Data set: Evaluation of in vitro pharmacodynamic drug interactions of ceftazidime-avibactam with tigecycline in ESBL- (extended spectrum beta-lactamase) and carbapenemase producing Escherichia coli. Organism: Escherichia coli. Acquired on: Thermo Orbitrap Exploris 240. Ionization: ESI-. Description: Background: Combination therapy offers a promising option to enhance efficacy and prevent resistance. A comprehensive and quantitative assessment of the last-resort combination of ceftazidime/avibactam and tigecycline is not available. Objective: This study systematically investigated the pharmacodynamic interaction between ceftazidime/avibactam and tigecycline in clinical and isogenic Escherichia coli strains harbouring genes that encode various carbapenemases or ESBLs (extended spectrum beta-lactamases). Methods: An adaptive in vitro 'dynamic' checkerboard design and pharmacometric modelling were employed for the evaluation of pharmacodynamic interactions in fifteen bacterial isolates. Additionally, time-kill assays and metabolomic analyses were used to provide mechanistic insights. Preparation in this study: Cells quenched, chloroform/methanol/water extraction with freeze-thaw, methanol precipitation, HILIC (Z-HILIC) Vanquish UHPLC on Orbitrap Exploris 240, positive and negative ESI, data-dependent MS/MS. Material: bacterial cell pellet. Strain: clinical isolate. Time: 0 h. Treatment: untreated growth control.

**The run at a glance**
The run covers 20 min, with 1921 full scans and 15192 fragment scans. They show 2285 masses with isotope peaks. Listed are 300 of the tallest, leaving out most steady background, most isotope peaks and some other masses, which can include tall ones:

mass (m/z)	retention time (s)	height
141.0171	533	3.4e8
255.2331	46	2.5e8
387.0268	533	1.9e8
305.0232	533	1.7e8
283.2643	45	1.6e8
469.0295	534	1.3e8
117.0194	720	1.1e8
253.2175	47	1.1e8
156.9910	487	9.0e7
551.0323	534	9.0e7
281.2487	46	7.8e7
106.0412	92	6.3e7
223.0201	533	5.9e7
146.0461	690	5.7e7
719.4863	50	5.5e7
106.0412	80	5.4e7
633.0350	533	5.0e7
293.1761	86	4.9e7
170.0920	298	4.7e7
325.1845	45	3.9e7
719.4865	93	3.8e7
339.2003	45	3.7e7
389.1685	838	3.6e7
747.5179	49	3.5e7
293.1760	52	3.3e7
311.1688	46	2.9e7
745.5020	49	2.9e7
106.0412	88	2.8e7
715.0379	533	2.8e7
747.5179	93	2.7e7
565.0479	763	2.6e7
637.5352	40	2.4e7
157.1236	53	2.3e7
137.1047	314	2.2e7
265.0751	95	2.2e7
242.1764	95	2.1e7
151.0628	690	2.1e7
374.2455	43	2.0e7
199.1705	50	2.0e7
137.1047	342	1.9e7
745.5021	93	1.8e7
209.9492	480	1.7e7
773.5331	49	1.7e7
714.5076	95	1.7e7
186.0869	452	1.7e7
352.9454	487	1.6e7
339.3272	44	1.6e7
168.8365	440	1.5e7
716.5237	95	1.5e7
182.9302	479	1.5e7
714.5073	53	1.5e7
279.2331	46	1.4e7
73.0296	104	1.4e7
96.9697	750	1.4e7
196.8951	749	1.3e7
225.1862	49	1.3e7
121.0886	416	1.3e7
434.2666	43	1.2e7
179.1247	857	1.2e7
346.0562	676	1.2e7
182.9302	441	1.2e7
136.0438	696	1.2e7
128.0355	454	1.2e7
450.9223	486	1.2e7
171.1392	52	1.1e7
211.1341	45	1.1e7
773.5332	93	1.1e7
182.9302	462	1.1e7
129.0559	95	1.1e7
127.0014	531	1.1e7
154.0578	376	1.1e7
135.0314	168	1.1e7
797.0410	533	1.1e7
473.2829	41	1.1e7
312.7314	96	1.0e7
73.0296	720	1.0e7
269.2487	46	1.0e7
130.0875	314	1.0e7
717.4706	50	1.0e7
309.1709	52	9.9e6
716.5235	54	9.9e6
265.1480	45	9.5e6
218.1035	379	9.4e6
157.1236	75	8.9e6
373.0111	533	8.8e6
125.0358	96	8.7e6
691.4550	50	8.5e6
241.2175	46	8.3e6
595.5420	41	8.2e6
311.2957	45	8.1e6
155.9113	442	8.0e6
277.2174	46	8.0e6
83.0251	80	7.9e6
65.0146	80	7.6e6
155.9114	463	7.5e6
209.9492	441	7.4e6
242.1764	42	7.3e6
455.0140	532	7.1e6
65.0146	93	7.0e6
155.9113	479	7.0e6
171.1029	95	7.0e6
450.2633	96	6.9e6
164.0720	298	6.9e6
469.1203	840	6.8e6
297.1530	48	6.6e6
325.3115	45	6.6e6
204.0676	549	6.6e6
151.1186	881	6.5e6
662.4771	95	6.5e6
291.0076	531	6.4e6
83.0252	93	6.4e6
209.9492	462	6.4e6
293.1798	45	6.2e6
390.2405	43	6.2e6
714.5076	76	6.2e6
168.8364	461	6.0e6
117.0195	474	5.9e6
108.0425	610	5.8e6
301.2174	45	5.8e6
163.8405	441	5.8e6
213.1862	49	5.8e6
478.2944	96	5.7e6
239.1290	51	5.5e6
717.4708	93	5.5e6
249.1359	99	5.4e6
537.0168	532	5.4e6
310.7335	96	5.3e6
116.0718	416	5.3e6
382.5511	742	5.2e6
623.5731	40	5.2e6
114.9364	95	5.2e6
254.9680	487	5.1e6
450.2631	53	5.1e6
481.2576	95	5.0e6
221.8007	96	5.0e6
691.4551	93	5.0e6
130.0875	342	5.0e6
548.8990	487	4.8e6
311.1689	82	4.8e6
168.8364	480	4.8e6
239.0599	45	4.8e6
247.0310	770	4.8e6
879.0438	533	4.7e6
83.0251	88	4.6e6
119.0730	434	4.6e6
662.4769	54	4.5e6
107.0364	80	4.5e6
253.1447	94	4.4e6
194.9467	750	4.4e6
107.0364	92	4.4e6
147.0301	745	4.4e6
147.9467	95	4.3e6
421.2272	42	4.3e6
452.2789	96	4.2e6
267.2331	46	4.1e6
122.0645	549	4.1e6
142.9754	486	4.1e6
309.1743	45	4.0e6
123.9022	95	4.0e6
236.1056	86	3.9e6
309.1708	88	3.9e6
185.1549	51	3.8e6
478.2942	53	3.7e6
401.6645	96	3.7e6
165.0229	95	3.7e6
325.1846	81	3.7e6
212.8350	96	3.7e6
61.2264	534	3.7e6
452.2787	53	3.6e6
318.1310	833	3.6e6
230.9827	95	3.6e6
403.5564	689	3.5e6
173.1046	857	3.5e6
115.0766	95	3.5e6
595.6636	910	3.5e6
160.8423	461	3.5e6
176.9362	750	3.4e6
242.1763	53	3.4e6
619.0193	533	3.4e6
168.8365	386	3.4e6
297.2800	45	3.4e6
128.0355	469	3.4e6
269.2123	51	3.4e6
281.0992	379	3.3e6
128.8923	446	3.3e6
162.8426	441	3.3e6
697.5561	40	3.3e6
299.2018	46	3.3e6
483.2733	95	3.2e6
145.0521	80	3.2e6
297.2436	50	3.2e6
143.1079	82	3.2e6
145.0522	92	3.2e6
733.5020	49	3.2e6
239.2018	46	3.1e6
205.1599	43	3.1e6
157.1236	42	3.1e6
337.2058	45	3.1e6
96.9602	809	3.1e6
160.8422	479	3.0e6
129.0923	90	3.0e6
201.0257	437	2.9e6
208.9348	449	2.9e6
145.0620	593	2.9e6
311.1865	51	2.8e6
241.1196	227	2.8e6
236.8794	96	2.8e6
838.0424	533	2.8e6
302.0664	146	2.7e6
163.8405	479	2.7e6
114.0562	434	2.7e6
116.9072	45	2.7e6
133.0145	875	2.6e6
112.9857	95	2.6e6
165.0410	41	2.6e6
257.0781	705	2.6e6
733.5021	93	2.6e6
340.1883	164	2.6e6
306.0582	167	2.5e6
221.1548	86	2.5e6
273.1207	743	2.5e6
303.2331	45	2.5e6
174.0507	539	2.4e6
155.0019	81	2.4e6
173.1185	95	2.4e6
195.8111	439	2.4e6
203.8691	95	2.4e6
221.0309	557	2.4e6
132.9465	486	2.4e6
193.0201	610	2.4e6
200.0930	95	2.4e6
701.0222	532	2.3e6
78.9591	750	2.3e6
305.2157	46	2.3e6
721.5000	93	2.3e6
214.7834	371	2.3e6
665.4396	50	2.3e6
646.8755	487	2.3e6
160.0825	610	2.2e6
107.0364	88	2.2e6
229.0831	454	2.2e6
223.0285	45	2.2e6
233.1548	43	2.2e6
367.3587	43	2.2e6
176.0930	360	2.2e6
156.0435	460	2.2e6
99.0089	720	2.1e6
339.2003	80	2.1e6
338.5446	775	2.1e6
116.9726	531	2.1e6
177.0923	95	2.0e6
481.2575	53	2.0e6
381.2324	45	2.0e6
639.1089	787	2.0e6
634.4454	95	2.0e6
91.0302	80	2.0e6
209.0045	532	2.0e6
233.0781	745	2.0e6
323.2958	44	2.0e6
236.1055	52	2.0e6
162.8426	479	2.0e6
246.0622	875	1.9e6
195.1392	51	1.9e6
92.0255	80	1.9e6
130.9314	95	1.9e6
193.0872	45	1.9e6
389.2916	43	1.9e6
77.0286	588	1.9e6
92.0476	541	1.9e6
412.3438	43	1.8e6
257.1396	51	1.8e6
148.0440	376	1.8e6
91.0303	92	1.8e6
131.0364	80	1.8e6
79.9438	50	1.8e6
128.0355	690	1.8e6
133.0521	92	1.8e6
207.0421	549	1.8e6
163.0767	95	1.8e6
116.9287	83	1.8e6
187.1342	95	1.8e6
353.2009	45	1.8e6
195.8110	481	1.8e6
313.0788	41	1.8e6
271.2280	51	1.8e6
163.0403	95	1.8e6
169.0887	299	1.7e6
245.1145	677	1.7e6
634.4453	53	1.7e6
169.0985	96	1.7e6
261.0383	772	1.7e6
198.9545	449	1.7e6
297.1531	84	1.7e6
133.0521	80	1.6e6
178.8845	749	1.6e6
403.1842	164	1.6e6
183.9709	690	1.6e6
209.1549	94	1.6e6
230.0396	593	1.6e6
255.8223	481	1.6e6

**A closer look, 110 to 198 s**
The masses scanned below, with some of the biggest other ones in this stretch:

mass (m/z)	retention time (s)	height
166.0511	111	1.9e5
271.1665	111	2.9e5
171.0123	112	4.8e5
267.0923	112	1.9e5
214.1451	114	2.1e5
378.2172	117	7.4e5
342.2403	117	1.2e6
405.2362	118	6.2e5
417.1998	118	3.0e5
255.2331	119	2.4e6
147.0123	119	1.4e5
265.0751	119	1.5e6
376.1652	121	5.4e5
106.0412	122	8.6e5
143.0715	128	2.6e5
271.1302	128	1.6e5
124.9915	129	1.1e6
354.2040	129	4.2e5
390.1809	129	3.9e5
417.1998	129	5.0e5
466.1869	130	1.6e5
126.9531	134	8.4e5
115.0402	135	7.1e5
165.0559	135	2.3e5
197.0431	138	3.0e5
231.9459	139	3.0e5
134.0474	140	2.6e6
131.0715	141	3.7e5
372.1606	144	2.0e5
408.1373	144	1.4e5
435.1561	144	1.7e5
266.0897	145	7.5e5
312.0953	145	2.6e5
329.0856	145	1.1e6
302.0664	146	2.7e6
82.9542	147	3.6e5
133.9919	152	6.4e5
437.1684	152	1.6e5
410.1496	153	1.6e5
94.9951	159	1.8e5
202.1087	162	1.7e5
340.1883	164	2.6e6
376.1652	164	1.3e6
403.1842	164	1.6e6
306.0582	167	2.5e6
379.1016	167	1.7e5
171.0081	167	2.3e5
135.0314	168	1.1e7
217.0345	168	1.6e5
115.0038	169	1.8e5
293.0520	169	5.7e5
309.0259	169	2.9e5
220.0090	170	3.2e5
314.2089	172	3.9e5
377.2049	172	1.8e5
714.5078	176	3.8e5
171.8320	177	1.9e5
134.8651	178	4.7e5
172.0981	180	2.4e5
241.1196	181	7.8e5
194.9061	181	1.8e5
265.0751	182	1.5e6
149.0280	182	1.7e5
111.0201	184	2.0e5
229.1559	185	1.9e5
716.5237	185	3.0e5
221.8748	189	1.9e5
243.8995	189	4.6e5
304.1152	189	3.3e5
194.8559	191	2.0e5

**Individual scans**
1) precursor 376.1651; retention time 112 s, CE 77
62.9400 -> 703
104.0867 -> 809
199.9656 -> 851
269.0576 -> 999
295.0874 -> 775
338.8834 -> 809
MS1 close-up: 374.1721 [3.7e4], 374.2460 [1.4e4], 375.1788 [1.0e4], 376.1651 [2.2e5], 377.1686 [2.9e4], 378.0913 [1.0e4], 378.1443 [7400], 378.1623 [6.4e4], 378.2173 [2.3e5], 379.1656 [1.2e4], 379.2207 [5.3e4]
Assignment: The ion is C16H27ClN3O5-. Another ion of the same compound would help confirm this.

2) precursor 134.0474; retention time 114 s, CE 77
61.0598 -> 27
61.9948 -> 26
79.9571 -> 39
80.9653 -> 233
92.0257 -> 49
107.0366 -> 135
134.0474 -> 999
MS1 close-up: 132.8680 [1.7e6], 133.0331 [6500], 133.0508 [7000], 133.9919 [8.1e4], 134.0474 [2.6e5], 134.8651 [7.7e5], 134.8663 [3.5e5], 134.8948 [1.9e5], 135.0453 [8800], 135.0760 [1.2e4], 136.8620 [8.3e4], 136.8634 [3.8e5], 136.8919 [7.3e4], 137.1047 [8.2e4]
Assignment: The ion is C5H4N5-.

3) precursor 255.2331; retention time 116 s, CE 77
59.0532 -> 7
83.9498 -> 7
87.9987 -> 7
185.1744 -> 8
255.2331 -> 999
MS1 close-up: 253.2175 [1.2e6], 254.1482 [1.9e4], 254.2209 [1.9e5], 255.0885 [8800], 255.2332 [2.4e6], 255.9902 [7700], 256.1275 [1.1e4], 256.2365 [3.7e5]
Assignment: The ion is C16H31O2-. Possibly formed in the source.

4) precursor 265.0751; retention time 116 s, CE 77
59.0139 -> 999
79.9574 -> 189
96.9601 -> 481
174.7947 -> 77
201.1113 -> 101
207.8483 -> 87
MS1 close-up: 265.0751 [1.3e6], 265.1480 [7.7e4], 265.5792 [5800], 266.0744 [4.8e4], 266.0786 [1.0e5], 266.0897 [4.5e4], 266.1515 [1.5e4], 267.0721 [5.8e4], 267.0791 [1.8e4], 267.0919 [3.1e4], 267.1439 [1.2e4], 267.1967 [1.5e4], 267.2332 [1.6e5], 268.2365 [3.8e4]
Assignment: C10H17O6S-; most likely C10H18O6S as [M-H]-. No structure assigned. This scan alone may not settle the call.
Annotated peaks:
  96.9601: HO4S-
  59.0139: C2H3O2-

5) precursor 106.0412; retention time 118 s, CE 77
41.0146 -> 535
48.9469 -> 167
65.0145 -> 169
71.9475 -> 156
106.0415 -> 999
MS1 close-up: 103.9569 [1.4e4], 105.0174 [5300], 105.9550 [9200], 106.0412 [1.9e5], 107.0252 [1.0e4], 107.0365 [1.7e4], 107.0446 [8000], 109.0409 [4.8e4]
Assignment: C5H4N3-; most likely C5H5N3 as [M-H]-. No structure assigned.
Annotated peaks:
  106.0415: precursor
  65.0145: C3HN2-

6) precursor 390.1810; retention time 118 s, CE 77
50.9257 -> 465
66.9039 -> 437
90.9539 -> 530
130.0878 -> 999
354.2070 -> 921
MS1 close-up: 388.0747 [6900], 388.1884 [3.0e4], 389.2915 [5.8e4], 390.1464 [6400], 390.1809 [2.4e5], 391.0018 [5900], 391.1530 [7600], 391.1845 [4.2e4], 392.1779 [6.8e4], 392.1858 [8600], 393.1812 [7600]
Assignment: Tentative composition C17H29ClN3O5-. This scan alone may not settle the call.

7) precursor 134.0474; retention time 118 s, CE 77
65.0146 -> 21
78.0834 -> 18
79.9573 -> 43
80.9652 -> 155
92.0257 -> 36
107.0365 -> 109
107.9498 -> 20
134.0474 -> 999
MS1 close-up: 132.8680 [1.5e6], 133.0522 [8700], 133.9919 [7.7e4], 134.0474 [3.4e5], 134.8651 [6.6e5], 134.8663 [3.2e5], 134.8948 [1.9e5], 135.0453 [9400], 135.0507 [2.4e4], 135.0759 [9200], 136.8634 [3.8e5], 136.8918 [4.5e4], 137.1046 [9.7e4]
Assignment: The ion is C5H4N5-.

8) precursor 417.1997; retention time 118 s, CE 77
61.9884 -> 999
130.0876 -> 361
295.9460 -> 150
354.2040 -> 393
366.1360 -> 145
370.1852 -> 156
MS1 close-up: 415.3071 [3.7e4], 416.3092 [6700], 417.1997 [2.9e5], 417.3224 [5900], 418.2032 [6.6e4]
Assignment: Candidate ion formulas, none certain: C17H29N4O8-, score 0.34.

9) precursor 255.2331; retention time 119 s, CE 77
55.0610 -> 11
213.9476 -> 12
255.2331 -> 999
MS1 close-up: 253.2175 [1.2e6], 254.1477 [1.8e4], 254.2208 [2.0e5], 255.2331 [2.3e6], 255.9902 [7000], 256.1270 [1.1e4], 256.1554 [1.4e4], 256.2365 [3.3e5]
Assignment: Tentative composition C16H31O2-. This scan alone may not settle the call.

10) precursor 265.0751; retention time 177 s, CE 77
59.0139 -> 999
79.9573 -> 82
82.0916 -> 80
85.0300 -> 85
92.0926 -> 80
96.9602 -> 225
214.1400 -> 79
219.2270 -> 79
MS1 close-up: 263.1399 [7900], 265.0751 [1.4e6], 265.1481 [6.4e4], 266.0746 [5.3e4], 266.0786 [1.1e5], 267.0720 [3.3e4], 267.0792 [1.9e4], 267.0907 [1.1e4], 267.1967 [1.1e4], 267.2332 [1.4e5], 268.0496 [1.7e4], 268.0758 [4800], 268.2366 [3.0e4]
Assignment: C10H17O6S-; most likely C10H18O6S as [M-H]-. No structure assigned. This scan alone may not settle the call.
Annotated peaks:
  96.9602: HO4S-
  85.0300: C4H5O2-
  59.0139: C2H3O2-

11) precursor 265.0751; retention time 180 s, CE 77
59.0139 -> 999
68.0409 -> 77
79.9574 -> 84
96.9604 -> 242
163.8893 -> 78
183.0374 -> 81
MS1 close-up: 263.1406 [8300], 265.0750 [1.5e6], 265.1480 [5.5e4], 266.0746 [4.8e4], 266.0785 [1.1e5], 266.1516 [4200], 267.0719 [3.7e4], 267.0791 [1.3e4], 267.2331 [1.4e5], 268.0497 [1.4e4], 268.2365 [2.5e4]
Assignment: C10H17O6S-; most likely C10H18O6S as [M-H]-. No structure assigned. This scan alone may not settle the call.
Annotated peaks:
  96.9604: HO4S-
  59.0139: C2H3O2-

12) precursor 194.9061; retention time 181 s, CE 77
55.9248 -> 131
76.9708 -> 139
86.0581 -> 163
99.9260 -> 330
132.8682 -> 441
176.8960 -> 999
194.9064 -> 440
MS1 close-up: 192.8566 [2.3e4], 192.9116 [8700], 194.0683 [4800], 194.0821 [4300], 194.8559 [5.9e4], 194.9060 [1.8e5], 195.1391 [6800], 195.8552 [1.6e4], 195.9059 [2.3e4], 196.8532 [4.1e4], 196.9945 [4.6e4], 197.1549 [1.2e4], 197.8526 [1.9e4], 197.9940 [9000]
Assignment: Reads as inorganic or metal-containing ion. This scan alone may not settle the call.

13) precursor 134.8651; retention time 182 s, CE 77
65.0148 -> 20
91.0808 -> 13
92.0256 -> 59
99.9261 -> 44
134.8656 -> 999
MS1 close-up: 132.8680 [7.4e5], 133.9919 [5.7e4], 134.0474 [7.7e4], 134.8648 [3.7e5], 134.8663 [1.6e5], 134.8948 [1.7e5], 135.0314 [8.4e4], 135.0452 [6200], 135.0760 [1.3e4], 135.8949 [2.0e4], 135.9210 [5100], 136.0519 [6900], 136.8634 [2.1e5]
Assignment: Reads as inorganic or metal-containing ion. This scan alone may not settle the call. The spectrum may be mixed.

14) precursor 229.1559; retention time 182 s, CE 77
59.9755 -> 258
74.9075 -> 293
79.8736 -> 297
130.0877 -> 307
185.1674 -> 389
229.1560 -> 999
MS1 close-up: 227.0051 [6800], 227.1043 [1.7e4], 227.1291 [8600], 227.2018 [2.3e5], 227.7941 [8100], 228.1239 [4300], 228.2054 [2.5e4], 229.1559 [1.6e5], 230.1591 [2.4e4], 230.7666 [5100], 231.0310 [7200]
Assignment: The ion is C11H21N2O3-. This scan alone may not settle the call.

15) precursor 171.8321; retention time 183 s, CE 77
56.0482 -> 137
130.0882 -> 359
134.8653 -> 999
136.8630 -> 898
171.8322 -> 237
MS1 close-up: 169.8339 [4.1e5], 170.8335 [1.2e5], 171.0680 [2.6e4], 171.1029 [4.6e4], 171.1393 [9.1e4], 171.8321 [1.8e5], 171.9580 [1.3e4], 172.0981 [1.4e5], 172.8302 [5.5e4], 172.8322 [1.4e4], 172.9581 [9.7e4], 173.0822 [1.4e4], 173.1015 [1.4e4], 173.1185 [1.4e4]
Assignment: Reads as inorganic or metal-containing ion. This scan alone may not settle the call.

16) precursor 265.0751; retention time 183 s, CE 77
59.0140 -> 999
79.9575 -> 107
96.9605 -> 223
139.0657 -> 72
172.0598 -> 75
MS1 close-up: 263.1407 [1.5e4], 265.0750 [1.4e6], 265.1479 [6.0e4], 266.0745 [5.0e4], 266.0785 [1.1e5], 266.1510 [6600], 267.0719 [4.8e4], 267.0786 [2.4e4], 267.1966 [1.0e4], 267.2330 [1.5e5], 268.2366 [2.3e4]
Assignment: C10H17O6S-; most likely C10H18O6S as [M-H]-. No structure assigned. This scan alone may not settle the call.
Annotated peaks:
  96.9605: HO4S-
  59.0140: C2H3O2-

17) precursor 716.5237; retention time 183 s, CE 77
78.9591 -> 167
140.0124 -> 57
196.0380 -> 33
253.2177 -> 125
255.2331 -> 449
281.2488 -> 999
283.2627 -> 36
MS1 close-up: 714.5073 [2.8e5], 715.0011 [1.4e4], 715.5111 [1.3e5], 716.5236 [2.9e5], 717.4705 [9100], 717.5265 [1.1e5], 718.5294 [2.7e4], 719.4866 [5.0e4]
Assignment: The fragments point to phosphatidylethanolamine: PE 16:0_18:1, C39H76NO8P, [M-H]-.
Annotated peaks:
  281.2488: C18H33O2-
  255.2331: C16H31O2-
  253.2177: C16H29O2-
  140.0124: C2H7NO4P-
  78.9591: O3P-

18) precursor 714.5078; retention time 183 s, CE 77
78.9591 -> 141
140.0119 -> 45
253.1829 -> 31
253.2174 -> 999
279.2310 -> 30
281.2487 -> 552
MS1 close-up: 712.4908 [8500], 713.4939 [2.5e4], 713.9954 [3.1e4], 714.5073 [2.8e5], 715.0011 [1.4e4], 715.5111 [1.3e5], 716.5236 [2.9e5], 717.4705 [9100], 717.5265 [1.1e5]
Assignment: phosphatidylethanolamine; PE 16:1_18:1; C39H74NO8P; [M-H]-.
Annotated peaks:
  281.2487: C18H33O2-
  253.2174: C16H29O2-
  140.0119: C2H7NO4P-
  78.9591: O3P-

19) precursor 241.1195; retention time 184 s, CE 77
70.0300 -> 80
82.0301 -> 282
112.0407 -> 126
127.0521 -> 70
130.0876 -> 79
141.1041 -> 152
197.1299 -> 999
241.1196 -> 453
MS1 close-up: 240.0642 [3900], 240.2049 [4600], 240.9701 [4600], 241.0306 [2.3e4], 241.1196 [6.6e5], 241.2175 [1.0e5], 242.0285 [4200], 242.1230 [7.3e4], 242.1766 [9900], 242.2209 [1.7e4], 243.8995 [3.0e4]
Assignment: C11H17N2O4-; most likely C11H18N2O4 as [M-H]-. No structure assigned.
Annotated peaks:
  241.1196: precursor
  197.1299: C10H17N2O2-
  141.1041: C7H13N2O-
  130.0876: C6H12NO2-
  127.0521: C5H7N2O2-
  112.0407: C5H6NO2-
  82.0301: C4H4NO-
  70.0300: C3H4NO-
Chance of each structure for C11H18N2O4 [M-H]-:
  0.41 Pyroglutamylleucine, CC(C)CC(NC(=O)C1CCC(=O)N1)C(=O)O
  0.28 PyroglutamylIsoleucine, CCC(C)C(NC(=O)C1CCC(=O)N1)C(=O)O
  0.05 2-[(5-oxopyrrolidine-2-carbonyl)amino]hexanoic acid, CCCCC(NC(=O)C1CCC(=O)N1)C(=O)O
  0.26 other

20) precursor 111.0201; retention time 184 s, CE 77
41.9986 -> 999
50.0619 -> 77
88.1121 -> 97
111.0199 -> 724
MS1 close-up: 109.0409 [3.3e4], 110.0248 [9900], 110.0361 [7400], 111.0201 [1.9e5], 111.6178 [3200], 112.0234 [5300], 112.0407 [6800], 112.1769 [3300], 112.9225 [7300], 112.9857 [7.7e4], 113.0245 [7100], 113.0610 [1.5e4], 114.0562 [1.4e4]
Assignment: The ion is C4H3N2O2-.
Annotated peaks:
  111.0199: precursor
  41.9986: CNO-

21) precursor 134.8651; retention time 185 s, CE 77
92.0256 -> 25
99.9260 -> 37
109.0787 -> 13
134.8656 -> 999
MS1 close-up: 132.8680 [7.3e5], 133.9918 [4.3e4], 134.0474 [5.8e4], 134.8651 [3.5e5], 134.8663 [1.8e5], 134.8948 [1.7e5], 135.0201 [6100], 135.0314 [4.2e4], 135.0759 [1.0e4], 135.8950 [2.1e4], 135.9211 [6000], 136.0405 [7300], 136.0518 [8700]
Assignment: Reads as inorganic or metal-containing ion. This scan alone may not settle the call. The spectrum may be mixed.

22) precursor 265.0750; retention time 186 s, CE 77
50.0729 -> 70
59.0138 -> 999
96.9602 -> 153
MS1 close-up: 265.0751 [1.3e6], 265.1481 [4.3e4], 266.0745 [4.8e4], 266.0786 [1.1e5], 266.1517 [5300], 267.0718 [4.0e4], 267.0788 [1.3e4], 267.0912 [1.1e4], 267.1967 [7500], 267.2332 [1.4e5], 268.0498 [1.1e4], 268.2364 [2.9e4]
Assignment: C10H17O6S-; most likely C10H18O6S as [M-H]-. No structure assigned. This scan alone may not settle the call.
Annotated peaks:
  96.9602: HO4S-
  59.0138: C2H3O2-

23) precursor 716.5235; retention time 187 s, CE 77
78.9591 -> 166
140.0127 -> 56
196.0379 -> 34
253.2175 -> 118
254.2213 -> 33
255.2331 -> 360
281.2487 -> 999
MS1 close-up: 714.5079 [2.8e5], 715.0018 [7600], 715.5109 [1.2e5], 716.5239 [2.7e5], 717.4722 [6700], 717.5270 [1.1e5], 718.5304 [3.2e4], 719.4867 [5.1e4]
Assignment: PE 16:0_18:1, C39H76NO8P, [M-H]-; phosphatidylethanolamine by its class-specific fragments.
Annotated peaks:
  281.2487: C18H33O2-
  255.2331: C16H31O2-
  253.2175: C16H29O2-
  140.0127: C2H7NO4P-
  78.9591: O3P-

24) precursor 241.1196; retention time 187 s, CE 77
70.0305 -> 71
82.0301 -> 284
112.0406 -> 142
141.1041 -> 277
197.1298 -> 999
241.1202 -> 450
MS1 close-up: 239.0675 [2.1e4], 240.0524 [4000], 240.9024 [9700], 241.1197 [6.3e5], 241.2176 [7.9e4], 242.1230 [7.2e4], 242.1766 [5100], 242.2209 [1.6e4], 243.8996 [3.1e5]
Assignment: C11H17N2O4-; most likely C11H18N2O4 as [M-H]-. No structure assigned.
Annotated peaks:
  241.1202: precursor
  197.1298: C10H17N2O2-
  141.1041: C7H13N2O-
  112.0406: C5H6NO2-
  82.0301: C4H4NO-
  70.0305: C3H4NO-
Chance of each structure for C11H18N2O4 [M-H]-:
  0.41 Pyroglutamylleucine, CC(C)CC(NC(=O)C1CCC(=O)N1)C(=O)O
  0.28 PyroglutamylIsoleucine, CCC(C)C(NC(=O)C1CCC(=O)N1)C(=O)O
  0.05 2-[(5-oxopyrrolidine-2-carbonyl)amino]hexanoic acid, CCCCC(NC(=O)C1CCC(=O)N1)C(=O)O
  0.26 other

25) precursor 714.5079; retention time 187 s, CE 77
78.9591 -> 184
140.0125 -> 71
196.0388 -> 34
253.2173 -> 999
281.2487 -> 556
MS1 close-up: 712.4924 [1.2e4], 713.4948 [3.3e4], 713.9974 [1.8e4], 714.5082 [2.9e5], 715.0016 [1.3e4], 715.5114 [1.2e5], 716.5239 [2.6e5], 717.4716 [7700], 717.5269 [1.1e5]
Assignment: Fragments are those of a phosphatidylethanolamine. Mass fits PE 16:1_18:1, C39H74NO8P, as [M-H]-. Double-bond positions are not determined.
Annotated peaks:
  281.2487: C18H33O2-
  253.2173: C16H29O2-
  140.0125: C2H7NO4P-
  78.9591: O3P-

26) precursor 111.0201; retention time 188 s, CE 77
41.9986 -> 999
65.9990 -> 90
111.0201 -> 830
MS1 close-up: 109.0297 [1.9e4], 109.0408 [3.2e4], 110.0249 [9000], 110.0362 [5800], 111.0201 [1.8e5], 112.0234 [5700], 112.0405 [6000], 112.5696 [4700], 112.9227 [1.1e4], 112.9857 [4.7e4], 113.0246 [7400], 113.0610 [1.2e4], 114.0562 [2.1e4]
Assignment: The ion is C4H3N2O2-.
Annotated peaks:
  111.0201: precursor
  65.9990: C3NO-
  41.9986: CNO-

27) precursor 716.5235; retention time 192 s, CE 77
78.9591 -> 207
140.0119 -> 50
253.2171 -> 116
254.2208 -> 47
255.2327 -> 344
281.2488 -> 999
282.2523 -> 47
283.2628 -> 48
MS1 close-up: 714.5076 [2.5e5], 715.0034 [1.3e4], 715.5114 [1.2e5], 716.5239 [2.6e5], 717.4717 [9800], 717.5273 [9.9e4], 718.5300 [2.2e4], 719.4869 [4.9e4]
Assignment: Lipid: PE 16:0_18:1 (C39H76NO8P, [M-H]-).
Annotated peaks:
  281.2488: C18H33O2-
  255.2327: C16H31O2-
  253.2171: C16H29O2-
  140.0119: C2H7NO4P-
  78.9591: O3P-

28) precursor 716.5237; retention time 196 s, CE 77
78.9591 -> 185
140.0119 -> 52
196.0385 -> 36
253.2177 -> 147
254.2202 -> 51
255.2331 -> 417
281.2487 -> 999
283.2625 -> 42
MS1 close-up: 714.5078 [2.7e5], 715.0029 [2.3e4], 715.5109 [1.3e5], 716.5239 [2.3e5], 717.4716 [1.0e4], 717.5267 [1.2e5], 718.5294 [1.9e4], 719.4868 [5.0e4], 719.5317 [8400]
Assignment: Fragments are those of a phosphatidylethanolamine. Mass fits PE 16:0_18:1, C39H76NO8P, as [M-H]-.
Annotated peaks:
  281.2487: C18H33O2-
  255.2331: C16H31O2-
  253.2177: C16H29O2-
  140.0119: C2H7NO4P-
  78.9591: O3P-

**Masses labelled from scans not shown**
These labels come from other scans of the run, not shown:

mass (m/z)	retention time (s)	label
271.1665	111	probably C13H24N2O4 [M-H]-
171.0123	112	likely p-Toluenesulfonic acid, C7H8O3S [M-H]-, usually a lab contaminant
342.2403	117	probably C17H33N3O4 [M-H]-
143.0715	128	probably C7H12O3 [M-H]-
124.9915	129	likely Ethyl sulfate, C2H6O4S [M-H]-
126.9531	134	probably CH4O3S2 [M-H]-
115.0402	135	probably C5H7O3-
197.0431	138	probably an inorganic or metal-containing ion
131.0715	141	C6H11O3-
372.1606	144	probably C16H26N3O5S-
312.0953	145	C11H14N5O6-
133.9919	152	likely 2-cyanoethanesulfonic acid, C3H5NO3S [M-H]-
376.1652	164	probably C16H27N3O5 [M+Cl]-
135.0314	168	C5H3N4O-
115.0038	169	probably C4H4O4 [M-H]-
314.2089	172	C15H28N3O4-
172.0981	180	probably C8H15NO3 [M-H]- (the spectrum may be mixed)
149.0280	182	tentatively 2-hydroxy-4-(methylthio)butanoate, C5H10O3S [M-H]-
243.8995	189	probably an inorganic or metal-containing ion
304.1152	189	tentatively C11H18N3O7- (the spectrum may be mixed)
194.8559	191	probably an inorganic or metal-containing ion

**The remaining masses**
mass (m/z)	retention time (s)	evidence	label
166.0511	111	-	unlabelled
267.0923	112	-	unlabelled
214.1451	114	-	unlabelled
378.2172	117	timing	probably [M+Cl]- of the molecule that gives 342.2403 (C17H33N3O4)
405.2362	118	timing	probably [M+NO3]- of the molecule that gives 342.2403 (C17H33N3O4)
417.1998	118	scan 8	unlabelled
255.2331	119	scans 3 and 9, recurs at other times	probably C16H31O2- (perhaps background, or a peak's tail)
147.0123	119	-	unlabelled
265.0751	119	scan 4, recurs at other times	probably C10H18O6S [M-H]- (perhaps background, or a peak's tail)
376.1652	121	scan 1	probably C16H27ClN3O5-
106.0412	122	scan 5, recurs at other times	probably C5H5N3 [M-H]- (perhaps background, or a peak's tail)
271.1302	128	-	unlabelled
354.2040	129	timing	probably [M-H]- of the molecule that gives 390.1809 (tentatively C17H29N3O5)
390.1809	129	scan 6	tentatively C17H29ClN3O5-, which with 354.2040 and 417.1998 fits [M+Cl]- of C17H29N3O5
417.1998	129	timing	probably [M+NO3]- of the molecule that gives 390.1809 (tentatively C17H29N3O5)
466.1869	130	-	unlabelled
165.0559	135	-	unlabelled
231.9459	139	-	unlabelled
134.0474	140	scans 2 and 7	probably C5H4N5-
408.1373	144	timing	probably [M+Cl]- of the molecule that gives 372.1606 (C16H27N3O5S)
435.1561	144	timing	probably [M+NO3]- of the molecule that gives 372.1606 (C16H27N3O5S)
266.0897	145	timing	probably [M-H]- of the molecule that gives 312.0953 (C10H13N5O4)
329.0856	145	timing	probably [M+NO3]- of the molecule that gives 312.0953 (C10H13N5O4)
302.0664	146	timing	probably [M+Cl]- of the molecule that gives 312.0953 (C10H13N5O4)
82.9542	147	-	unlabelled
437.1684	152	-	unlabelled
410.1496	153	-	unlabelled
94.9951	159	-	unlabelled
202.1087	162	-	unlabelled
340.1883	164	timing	probably [M-H]- of the molecule that gives 376.1652 (C16H27N3O5)
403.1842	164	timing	probably [M+NO3]- of the molecule that gives 376.1652 (C16H27N3O5)
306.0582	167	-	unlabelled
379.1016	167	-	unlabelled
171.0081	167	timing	probably [M+Cl]- of the molecule that gives 135.0314 (C5H4N4O)
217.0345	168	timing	probably [M-H+CH3COONa]- of the molecule that gives 135.0314 (C5H4N4O)
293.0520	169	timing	probably [2M+Na-2H]- of the molecule that gives 135.0314 (C5H4N4O)
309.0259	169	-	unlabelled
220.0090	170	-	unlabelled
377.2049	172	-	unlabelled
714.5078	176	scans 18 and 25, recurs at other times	PE 16:1_18:1, C39H74NO8P [M-H]- (perhaps background, or a peak's tail)
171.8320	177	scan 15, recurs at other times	probably an inorganic or metal-containing ion (perhaps background, or a peak's tail)
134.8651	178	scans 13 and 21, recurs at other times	probably an inorganic or metal-containing ion (perhaps background, or a peak's tail)
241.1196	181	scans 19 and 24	probably C11H18N2O4 [M-H]-
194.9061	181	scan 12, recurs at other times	probably an inorganic or metal-containing ion (perhaps background, or a peak's tail)
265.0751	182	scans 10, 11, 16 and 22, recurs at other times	probably C10H18O6S [M-H]- (perhaps background, or a peak's tail)
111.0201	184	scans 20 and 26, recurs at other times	C4H3N2O2- (perhaps background, or a peak's tail)
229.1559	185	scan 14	probably C11H21N2O3-
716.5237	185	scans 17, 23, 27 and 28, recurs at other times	PE 16:0_18:1, C39H76NO8P [M-H]- (perhaps background, or a peak's tail)
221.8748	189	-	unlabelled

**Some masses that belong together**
- At 117 s, 3 masses probably come from one molecule, C17H33N3O4: 342.2403 [M-H]-, 378.2172 [M+Cl]- and 405.2362 [M+NO3]-.
- At 129 s, 3 masses probably come from one molecule, C17H29N3O5: 390.1809 [M+Cl]-, 354.2040 [M-H]- and 417.1998 [M+NO3]-.
- At 144 s, 3 masses probably come from one molecule, C16H27N3O5S: 372.1606 [M-H]-, 408.1373 [M+Cl]- and 435.1561 [M+NO3]-.
- At 145 s, 4 masses probably come from one molecule, C10H13N5O4: 312.0953 [M+HCOO]-, 266.0897 [M-H]-, 302.0664 [M+Cl]- and 329.0856 [M+NO3]-.
- At 164 s, 3 masses probably come from one molecule, C16H27N3O5: 376.1652 [M+Cl]-, 340.1883 [M-H]- and 403.1842 [M+NO3]-.
- At 168 s, 4 masses probably come from one molecule, C5H4N4O: 135.0314 [M-H]-, 171.0081 [M+Cl]-, 217.0345 [M-H+CH3COONa]- and 293.0520 [2M+Na-2H]-.